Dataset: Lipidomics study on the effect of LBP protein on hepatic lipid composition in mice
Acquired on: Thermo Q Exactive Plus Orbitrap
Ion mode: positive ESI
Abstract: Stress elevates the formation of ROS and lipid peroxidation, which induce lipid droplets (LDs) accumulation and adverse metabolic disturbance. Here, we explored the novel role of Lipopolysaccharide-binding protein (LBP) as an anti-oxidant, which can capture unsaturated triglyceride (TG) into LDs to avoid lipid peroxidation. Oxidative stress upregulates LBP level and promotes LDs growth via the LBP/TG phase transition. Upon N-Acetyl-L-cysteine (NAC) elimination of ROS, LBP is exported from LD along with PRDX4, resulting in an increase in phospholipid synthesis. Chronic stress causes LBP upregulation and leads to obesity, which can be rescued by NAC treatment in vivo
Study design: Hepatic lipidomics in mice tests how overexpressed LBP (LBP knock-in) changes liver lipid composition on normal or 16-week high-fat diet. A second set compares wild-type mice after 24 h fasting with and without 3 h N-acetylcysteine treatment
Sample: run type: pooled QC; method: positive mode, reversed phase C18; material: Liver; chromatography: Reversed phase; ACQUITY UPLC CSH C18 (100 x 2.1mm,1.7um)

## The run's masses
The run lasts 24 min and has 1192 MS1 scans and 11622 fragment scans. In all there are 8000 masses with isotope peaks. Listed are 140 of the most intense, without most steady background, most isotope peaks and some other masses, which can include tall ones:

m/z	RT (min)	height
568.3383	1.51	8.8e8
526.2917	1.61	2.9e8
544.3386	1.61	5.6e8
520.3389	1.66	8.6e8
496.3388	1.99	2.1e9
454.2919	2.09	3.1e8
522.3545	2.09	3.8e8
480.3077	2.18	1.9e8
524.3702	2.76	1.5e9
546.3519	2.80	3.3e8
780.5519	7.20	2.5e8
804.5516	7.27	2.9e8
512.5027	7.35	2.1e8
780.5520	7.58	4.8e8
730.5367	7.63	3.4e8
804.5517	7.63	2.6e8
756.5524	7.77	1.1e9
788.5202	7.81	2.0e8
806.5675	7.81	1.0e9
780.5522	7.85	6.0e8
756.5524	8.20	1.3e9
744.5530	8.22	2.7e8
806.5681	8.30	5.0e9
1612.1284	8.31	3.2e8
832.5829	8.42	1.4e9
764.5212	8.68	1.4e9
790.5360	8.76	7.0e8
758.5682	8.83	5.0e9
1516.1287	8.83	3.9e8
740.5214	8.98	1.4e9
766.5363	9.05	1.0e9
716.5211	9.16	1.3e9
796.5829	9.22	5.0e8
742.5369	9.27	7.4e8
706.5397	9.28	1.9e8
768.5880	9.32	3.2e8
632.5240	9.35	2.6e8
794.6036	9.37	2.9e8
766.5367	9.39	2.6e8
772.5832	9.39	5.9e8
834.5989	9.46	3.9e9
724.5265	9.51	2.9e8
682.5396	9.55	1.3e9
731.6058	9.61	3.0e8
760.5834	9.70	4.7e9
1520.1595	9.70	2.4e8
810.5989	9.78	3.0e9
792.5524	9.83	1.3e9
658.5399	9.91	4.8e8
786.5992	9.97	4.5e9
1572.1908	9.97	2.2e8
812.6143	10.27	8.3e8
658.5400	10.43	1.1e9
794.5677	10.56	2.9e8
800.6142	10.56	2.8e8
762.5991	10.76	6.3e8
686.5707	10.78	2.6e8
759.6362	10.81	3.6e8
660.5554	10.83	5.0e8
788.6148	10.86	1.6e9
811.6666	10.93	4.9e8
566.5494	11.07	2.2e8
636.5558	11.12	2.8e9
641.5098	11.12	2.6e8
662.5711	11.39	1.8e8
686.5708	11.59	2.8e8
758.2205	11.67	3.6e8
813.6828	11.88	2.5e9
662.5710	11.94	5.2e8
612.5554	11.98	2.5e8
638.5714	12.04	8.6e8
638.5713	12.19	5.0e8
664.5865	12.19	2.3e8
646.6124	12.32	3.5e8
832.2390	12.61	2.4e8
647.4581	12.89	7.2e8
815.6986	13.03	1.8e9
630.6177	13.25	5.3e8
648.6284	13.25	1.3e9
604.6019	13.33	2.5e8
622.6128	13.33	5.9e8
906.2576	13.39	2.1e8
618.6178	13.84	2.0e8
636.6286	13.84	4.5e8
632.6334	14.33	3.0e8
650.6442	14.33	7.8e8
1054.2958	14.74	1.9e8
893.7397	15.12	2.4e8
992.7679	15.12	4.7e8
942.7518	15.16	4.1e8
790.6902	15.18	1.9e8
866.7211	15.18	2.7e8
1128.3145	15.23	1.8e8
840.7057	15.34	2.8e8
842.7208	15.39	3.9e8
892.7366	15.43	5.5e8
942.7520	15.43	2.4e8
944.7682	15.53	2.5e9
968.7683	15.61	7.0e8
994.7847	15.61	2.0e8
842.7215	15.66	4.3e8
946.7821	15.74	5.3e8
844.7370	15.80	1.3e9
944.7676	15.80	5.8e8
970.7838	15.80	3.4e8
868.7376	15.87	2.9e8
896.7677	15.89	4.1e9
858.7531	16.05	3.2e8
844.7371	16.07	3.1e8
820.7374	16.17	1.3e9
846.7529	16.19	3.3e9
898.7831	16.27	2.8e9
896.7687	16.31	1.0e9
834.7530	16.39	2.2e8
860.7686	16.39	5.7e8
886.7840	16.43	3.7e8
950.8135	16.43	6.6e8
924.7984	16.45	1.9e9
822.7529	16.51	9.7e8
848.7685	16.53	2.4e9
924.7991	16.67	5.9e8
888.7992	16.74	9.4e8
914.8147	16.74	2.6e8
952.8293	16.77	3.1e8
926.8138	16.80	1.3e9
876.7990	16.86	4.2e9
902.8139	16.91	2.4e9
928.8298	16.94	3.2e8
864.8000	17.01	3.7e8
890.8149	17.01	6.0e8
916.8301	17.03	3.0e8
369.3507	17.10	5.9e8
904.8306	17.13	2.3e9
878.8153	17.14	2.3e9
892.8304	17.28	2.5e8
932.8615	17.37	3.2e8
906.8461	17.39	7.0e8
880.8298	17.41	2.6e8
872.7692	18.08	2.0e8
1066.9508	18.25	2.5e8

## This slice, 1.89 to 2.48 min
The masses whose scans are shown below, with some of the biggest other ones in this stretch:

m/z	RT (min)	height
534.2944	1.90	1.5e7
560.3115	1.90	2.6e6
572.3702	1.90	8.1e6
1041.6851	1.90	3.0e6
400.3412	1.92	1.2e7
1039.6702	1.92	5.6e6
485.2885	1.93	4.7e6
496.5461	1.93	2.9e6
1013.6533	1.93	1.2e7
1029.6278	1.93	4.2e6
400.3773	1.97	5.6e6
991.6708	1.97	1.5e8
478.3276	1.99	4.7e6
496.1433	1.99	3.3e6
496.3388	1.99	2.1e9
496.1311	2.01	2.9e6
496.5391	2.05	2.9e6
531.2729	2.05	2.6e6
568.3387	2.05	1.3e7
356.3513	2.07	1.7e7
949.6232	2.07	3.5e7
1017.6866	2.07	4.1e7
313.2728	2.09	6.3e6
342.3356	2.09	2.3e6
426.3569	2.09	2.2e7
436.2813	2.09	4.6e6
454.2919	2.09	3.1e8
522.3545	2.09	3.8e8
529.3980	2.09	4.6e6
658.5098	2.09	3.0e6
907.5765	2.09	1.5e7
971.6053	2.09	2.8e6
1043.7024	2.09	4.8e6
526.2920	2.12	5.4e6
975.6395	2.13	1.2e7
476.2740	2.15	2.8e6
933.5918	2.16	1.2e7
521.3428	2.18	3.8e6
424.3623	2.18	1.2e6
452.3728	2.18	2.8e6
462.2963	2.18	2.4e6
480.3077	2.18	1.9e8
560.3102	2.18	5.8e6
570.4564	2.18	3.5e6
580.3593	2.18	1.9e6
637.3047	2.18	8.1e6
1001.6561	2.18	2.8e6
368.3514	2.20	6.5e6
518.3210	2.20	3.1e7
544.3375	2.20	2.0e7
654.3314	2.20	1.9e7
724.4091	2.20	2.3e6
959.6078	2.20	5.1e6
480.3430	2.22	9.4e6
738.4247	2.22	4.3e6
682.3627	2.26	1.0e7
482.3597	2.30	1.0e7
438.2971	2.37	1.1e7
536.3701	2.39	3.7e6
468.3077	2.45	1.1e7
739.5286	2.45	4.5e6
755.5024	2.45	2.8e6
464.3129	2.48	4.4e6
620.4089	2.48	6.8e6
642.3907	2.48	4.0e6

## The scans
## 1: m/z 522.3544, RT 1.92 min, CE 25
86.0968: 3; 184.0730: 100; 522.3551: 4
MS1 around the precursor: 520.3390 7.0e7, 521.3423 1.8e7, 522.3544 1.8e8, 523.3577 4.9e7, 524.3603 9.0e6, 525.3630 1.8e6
Ion formula C26H53NO7P+; adduct and structure open. Estimated probability 1.00.
Peaks: 184.0730 C5H15NO4P+ | 522.3551 precursor

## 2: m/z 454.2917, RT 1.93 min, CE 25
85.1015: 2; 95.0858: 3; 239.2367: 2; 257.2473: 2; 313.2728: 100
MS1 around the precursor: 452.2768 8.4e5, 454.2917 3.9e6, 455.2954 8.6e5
Fragments are those of a lysophosphatidylethanolamine. Mass fits LPE 16:0, C21H44NO7P, as [M+H]+.

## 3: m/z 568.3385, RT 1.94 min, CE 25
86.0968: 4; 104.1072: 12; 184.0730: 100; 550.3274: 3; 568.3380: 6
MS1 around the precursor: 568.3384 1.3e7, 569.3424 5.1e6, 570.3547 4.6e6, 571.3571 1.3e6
lysophosphatidylcholine; LPC 22:6; C30H50NO7P; [M+H]+.
Peaks: 86.0968 C5H12N+ | 104.1072 C5H14NO+ | 184.0730 C5H15NO4P+ | 568.3380 precursor

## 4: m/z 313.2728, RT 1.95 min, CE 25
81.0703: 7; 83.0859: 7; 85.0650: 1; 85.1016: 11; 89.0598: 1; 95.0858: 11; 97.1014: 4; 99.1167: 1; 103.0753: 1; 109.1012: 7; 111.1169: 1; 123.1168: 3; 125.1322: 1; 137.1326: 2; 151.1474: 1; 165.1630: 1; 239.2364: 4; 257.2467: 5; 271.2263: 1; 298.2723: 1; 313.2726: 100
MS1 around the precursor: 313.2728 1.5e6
Ion formula C19H37O3+; adduct and structure open. May be an in-source fragment. Estimated probability 1.00.
Peaks: 81.0703 C6H9+ | 83.0859 C6H11+ | 85.0650 C5H9O+ | 85.1016 C6H13+ | 95.0858 C7H11+ | 97.1014 C7H13+ | 99.1167 C7H15+ | 103.0753 C5H11O2+ | 109.1012 C8H13+ | 111.1169 C8H15+ | 123.1168 C9H15+ | 125.1322 C9H17+ | 137.1326 C10H17+ | 239.2364 C16H31O+ (C3H6O2 lost) | 271.2263 C16H31O3+ (C3H6 lost) | 313.2726 precursor

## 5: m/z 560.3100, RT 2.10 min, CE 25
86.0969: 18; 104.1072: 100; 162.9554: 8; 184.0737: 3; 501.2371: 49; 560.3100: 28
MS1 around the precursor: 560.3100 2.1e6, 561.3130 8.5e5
Ion C26H52KNO7P+, likely [M+K]+ of C26H52NO7P; structure open. Estimated probability 0.91.
Peaks: 86.0969 C5H12N+ | 104.1072 C5H14NO+ | 162.9554 C2H5KO4P+ | 501.2371 C23H43KO7P+ (C3H9N lost) | 560.3100 precursor

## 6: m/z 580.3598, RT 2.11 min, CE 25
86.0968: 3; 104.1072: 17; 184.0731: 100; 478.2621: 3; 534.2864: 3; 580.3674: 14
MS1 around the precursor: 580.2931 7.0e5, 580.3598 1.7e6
Ion C28H55NO9P+, likely [M+H]+ of C28H54NO9P; structure open. Estimated probability 0.91.
Peaks: 104.1072 C5H14NO+ | 184.0731 C5H15NO4P+ | 580.3674 precursor

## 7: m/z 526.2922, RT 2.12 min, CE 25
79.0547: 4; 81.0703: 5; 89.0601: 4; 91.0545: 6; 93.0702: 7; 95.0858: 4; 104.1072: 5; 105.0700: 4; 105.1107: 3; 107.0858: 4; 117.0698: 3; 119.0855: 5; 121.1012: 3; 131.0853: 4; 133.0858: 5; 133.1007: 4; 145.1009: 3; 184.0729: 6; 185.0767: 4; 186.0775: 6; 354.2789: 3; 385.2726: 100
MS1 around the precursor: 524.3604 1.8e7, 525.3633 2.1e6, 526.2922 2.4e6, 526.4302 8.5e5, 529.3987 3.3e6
Ion formula C27H45NO7P+; adduct and structure open.

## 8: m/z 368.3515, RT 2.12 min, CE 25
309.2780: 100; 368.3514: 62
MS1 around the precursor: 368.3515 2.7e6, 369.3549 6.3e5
Ion formula C23H46NO2+; adduct and structure open. This scan alone may not settle the call. Estimated probability 0.96.
Peaks: 309.2780 C20H37O2+ (C3H9N lost) | 368.3514 precursor

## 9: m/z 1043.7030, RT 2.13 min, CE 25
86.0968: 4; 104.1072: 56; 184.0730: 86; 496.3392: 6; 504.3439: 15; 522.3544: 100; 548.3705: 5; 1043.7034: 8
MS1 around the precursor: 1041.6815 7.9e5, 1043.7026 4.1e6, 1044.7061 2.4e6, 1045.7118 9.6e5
Ion formula C52H105N2O14P2+; adduct and structure open. Estimated probability 0.99.
Peaks: 104.1072 C5H14NO+ | 184.0730 C5H15NO4P+ | 504.3439 C26H51NO6P+ | 1043.7034 precursor

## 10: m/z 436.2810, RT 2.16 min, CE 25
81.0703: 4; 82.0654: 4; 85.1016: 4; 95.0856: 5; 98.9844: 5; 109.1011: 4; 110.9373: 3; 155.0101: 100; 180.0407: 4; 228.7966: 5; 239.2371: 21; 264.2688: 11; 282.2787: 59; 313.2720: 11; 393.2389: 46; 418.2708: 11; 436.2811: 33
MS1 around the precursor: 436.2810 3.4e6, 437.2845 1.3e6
This mass peaks at the same time as that of scan 2, and the two masses fit one molecule, C21H44NO7P, as [M+H]+ there and [M+H-H2O]+ here. From this scan alone: A weak lead: LPE O-16:2, C21H42NO6P, [M+H]+. Estimated probability 0.68.
Peaks: 81.0703 C6H9+ | 82.0654 C5H8N+ | 95.0856 C7H11+ | 98.9844 H4O4P+ | 109.1011 C8H13+ | 155.0101 C3H8O5P+ | 239.2371 C16H31O+ | 264.2688 C18H34N+ | 282.2787 C18H36NO+ | 418.2708 C21H41NO5P+ (H2O lost) | 436.2811 precursor

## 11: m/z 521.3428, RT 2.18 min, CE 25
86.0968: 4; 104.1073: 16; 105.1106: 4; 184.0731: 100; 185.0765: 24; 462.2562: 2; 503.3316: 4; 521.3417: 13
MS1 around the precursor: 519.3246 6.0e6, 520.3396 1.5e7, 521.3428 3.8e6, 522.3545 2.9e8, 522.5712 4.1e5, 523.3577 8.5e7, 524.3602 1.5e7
A weak lead: LPC 18:2, C26H50NO7P, [M+H]+. What was isolated is the M+1 isotope of that ion. Estimated probability 0.61.

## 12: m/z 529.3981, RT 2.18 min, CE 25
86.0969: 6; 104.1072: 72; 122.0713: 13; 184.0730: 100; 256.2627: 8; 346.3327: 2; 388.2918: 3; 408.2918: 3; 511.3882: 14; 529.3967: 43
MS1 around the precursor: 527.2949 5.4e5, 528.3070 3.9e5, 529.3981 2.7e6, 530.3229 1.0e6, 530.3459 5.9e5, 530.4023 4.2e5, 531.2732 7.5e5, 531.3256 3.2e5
Precursor loses H2O to 511.3882. Low-mass fragments fit 122.0713 C6H8N3+, 104.1072 C5H14NO+, 86.0969 C5H12N+. Often a marker: 104.1072 (choline); isomers are possible.

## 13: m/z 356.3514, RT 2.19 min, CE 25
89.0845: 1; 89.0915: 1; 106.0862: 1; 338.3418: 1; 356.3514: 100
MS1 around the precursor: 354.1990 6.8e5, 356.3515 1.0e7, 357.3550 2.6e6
Tentative composition C22H46NO2+. Estimated probability 0.58.
Peaks: 106.0862 C4H12NO2+ | 338.3418 C22H44NO+ (H2O lost) | 356.3514 precursor
Chance of each structure: 0.14 n-oleyldiethanolamine, CCCCCCCCC=CCCCCCCCCN(CCO)CCO as [M+H]+ | 0.05 16-cyclohexylhexadecanoic acid, O=C(O)CCCCCCCCCCCCCCCC1CCCCC1 as [M+NH4]+ | 0.81 none of these

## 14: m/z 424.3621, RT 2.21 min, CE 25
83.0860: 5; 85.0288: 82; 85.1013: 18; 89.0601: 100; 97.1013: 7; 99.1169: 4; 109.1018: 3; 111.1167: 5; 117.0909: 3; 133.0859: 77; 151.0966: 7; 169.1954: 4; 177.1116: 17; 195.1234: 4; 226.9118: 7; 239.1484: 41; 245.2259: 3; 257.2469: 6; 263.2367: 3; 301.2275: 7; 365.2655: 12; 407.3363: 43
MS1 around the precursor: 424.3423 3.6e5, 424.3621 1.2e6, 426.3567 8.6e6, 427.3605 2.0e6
[M+NH4]+ of C22H46O6; probably Laureth-5, CCCCCCCCCCCCOCCOCCOCCOCCOCCO or a near isomer. Estimated probability 0.79.
Peaks: 83.0860 C6H11+ | 85.0288 C4H5O2+ | 85.1013 C6H13+ | 97.1013 C7H13+ | 111.1167 C8H15+ | 151.0966 C6H15O4+ | 195.1234 C8H19O5+ | 239.1484 C10H23O6+ | 407.3363 C22H47O6+ (NH3 lost)

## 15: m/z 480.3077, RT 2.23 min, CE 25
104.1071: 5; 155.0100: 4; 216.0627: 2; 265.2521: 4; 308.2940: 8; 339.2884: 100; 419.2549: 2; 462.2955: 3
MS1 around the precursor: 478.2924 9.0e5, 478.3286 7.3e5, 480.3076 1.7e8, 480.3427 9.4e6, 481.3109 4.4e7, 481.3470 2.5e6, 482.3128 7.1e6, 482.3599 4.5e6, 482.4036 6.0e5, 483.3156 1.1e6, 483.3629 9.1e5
[M+H]+ of LPE 18:1, C23H46NO7P (rule-based lipid annotation).
Peaks: 155.0100 C3H8O5P+ | 308.2940 C20H38NO+

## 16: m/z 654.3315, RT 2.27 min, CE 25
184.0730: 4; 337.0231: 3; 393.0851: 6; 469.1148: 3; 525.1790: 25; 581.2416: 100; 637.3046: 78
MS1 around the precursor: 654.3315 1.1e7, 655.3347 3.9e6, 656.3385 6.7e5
Tentative composition C33H54NO8P2+. Estimated probability 0.58.
Peaks: 184.0730 C5H15NO4P+ | 525.1790 C25H35O8P2+ | 581.2416 C29H43O8P2+ (C4H11N lost) | 637.3046 C33H51O8P2+ (NH3 lost)
Chance of each structure for C33H50O8P2 [M+NH4]+: 0.33 CC(C)(C)c1ccc(OP2(=O)OCC3(CO2)COP(=O)(Oc2ccc(C(C)(C)C)cc2C(C)(C)C)OC3)c(C(C)(C)C)c1 | 0.67 none of these

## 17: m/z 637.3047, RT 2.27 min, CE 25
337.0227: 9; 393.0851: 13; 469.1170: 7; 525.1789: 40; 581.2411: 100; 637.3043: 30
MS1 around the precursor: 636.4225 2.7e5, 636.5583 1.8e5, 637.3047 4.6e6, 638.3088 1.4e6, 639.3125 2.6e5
Appears at about the same time as scan 16, which has this ion among its fragments, so it may be a piece formed before the scan. Going by this scan only: Tentative composition C33H51O8P2+. Another ion of the same compound would help confirm this.

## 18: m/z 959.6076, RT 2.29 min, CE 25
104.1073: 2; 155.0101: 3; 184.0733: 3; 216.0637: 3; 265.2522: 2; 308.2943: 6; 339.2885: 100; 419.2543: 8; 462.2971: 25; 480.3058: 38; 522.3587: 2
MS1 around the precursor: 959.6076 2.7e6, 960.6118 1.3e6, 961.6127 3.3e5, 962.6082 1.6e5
Appears at about the same time as scan 15, and together they fit one molecule, C23H46NO7P, as [M+H]+ there and [2M+H]+ here. That would make the ion C46H93N2O14P2+.
Peaks: 308.2943 C20H38NO+ | 339.2885 C21H39O3+ | 462.2971 C23H45NO6P+

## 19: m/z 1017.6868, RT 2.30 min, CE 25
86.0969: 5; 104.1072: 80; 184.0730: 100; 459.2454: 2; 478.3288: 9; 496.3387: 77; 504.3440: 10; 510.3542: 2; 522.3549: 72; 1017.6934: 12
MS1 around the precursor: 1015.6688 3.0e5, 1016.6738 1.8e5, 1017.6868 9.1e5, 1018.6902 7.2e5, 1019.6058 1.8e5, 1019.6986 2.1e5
Low-mass fragments fit 104.1072 C5H14NO+, 86.0969 C5H12N+. Often a marker: 104.1072 (choline); isomers are possible.

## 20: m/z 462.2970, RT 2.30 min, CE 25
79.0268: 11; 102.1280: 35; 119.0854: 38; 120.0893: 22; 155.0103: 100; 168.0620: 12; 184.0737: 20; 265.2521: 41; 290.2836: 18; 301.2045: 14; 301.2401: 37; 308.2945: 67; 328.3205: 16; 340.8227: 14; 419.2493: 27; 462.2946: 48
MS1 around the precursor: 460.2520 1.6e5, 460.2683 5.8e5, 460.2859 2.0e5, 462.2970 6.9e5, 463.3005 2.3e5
Elutes with scan 15, and the two masses fit one molecule, C23H46NO7P, as [M+H]+ there and [M+H-H2O]+ here. From this scan alone: Likely the lipid LPE O-18:3 (C23H44NO6P, [M+H]+). This scan alone may not settle the call. Estimated probability 0.79.
Peaks: 102.1280 C6H16N+ | 119.0854 C9H11+ | 155.0103 C3H8O5P+ | 184.0737 C5H15NO4P+ | 265.2521 C18H33O+ | 290.2836 C20H36N+ | 301.2401 C20H31NO+• | 308.2945 C20H38NO+ | 328.3205 C20H42NO2+ | 462.2946 precursor

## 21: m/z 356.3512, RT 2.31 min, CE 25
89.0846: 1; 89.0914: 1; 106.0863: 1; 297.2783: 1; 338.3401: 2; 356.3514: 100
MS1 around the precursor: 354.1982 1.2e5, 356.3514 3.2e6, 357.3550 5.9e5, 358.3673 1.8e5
Ion formula C22H46NO2+; adduct and structure open. This scan alone may not settle the call. Estimated probability 0.90.
Peaks: 106.0863 C4H12NO2+ | 297.2783 C19H37O2+ (C3H9N lost) | 356.3514 precursor

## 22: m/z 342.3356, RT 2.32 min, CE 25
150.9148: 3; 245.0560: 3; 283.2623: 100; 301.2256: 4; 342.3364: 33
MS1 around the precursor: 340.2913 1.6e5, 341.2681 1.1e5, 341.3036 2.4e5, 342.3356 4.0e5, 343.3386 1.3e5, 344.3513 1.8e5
Ion formula C21H44NO2+; adduct and structure open.

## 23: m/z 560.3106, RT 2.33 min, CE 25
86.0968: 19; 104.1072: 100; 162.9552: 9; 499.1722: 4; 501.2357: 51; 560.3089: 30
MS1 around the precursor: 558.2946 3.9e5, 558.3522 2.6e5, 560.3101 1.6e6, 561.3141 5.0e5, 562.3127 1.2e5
Ion C26H52KNO7P+, likely [M+K]+ of C26H52NO7P; structure open. Estimated probability 0.92. Class: Glycerophospholipids.
Peaks: 86.0968 C5H12N+ | 104.1072 C5H14NO+ | 162.9552 C2H5KO4P+ | 560.3089 precursor

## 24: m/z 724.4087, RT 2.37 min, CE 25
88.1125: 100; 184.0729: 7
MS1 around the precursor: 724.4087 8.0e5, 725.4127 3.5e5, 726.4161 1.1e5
Low-mass fragments fit 88.1125 C5H14N+. Ranked ion formulas (unconfirmed): C34H62NO15+, score 0.47; C47H54N3O4+, score 0.08.

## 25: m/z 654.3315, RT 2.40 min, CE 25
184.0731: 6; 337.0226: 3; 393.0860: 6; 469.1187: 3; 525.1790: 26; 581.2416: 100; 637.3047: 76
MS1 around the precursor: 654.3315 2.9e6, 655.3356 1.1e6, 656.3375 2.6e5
Tentative composition C33H54NO8P2+. Estimated probability 0.58.
Peaks: 184.0731 C5H15NO4P+ | 393.0860 C15H23O8P2+ | 525.1790 C25H35O8P2+ | 581.2416 C29H43O8P2+ (C4H11N lost) | 637.3047 C33H51O8P2+ (NH3 lost)
Chance of each structure for C33H50O8P2 [M+NH4]+: 0.33 CC(C)(C)c1ccc(OP2(=O)OCC3(CO2)COP(=O)(Oc2ccc(C(C)(C)C)cc2C(C)(C)C)OC3)c(C(C)(C)C)c1 | 0.67 none of these

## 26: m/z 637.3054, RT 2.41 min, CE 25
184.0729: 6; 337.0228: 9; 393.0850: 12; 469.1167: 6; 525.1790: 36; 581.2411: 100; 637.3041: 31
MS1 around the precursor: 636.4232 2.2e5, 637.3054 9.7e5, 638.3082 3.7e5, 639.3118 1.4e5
Elutes with scan 16, which has this ion among its fragments, so it may be a piece formed before the scan. Without that clue: Tentative composition C33H51O8P2+. Another ion of the same compound would help confirm this.

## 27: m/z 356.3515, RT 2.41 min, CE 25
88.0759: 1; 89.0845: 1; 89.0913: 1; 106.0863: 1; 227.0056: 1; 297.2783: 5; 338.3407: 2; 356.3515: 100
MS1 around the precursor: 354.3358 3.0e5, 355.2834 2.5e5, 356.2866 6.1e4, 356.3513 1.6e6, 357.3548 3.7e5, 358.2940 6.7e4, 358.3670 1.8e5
Precursor loses C3H9N to 297.2783. Low-mass fragments fit 106.0863 C4H12NO2+, 88.0759 C4H10NO+.

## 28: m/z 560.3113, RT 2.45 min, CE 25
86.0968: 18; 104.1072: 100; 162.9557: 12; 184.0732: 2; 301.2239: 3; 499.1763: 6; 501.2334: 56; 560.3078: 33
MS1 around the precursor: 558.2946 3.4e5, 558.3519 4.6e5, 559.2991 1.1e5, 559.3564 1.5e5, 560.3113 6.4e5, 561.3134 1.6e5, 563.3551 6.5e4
Likely the lipid LPC 18:1 (C26H52NO7P, [M+K]+). Estimated probability 0.88.
Peaks: 86.0968 C5H12N+ | 104.1072 C5H14NO+ | 162.9557 C2H5KO4P+ | 560.3078 precursor

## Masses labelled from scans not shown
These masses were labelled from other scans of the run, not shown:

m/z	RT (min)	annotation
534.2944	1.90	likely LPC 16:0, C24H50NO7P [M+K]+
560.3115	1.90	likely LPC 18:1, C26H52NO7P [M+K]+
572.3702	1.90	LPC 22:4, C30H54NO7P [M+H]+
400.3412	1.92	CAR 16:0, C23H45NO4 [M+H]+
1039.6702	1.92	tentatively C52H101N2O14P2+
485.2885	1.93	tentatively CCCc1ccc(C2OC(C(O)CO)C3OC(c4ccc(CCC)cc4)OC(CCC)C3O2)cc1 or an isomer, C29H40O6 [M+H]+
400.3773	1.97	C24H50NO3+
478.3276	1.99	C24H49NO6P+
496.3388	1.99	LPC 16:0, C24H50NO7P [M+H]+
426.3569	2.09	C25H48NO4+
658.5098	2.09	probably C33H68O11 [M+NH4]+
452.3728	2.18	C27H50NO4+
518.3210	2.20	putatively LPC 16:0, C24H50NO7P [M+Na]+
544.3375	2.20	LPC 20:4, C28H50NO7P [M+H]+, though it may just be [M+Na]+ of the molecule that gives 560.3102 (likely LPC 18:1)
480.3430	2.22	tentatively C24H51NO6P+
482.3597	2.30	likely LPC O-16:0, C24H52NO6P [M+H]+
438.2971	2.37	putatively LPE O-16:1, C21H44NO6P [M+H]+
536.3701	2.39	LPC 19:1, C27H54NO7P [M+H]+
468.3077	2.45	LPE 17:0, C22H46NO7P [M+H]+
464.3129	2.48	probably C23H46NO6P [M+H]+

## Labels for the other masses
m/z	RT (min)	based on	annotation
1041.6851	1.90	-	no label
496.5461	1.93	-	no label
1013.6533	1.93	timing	probably [2M+Na]+ of the molecule that gives 496.3388 (LPC 16:0)
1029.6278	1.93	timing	probably [2M+K]+ of the molecule that gives 496.3388 (LPC 16:0)
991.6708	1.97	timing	probably [2M+H]+ of the molecule that gives 496.3388 (LPC 16:0)
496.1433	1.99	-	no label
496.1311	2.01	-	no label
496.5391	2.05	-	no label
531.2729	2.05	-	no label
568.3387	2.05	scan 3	LPC 22:6, C30H50NO7P [M+H]+
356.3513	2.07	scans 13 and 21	tentatively C22H46NO2+
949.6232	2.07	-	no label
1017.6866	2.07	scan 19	no label
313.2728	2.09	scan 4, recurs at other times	C19H37O3+ (perhaps background, or a peak's tail)
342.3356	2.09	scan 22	probably C21H44NO2+
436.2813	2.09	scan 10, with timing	tentatively LPE O-16:2, C21H42NO6P [M+H]+, though it may just be [M+H-H2O]+ of the molecule that gives 454.2919 (LPE 16:0)
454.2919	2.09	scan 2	LPE 16:0, C21H44NO7P [M+H]+
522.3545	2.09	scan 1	C26H53NO7P+
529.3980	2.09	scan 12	no label
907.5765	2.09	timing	probably [2M+H]+ of the molecule that gives 454.2919 (LPE 16:0)
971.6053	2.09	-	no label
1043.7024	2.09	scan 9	C52H105N2O14P2+
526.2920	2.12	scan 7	probably C27H45NO7P+
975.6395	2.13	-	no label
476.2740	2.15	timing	probably [M+Na]+ of the molecule that gives 454.2919 (LPE 16:0)
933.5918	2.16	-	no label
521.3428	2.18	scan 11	perhaps an isotope peak of C26H51NO7P+
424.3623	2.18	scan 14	likely Laureth-5 or an isomer, C22H46O6 [M+NH4]+, usually a lab contaminant
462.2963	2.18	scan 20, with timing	likely LPE O-18:3, C23H44NO6P [M+H]+, though it may just be [M+H-H2O]+ of the molecule that gives 480.3077 (LPE 18:1)
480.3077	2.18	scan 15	LPE 18:1, C23H46NO7P [M+H]+
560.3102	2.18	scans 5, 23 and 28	likely LPC 18:1, C26H52NO7P [M+K]+
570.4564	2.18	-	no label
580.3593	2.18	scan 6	probably C28H54NO9P [M+H]+
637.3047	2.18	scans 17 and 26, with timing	C33H51O8P2+, probably an in-source fragment of the molecule that gives 654.3314 (tentatively C33H54NO8P2+)
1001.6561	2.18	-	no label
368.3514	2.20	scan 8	probably C23H46NO2+
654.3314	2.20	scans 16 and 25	tentatively C33H54NO8P2+
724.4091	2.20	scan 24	no label
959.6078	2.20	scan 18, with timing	probably [2M+H]+ of the molecule that gives 480.3077 (LPE 18:1)
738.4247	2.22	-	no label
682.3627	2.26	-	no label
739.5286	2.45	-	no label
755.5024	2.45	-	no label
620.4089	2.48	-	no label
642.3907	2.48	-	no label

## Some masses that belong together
- At 1.99 min, 4 masses probably come from one molecule, LPC 16:0 (C24H50NO7P): 496.3388 [M+H]+, 991.6708 [2M+H]+, 1013.6533 [2M+Na]+ and 1029.6278 [2M+K]+.
- At 2.09 min, 3 masses probably come from one molecule, LPE 16:0 (C21H44NO7P): 454.2919 [M+H]+, 476.2740 [M+Na]+ and 907.5765 [2M+H]+.
- At 2.18 min, 2 masses probably come from one molecule, LPE 18:1 (C23H46NO7P): 480.3077 [M+H]+ and 959.6078 [2M+H]+.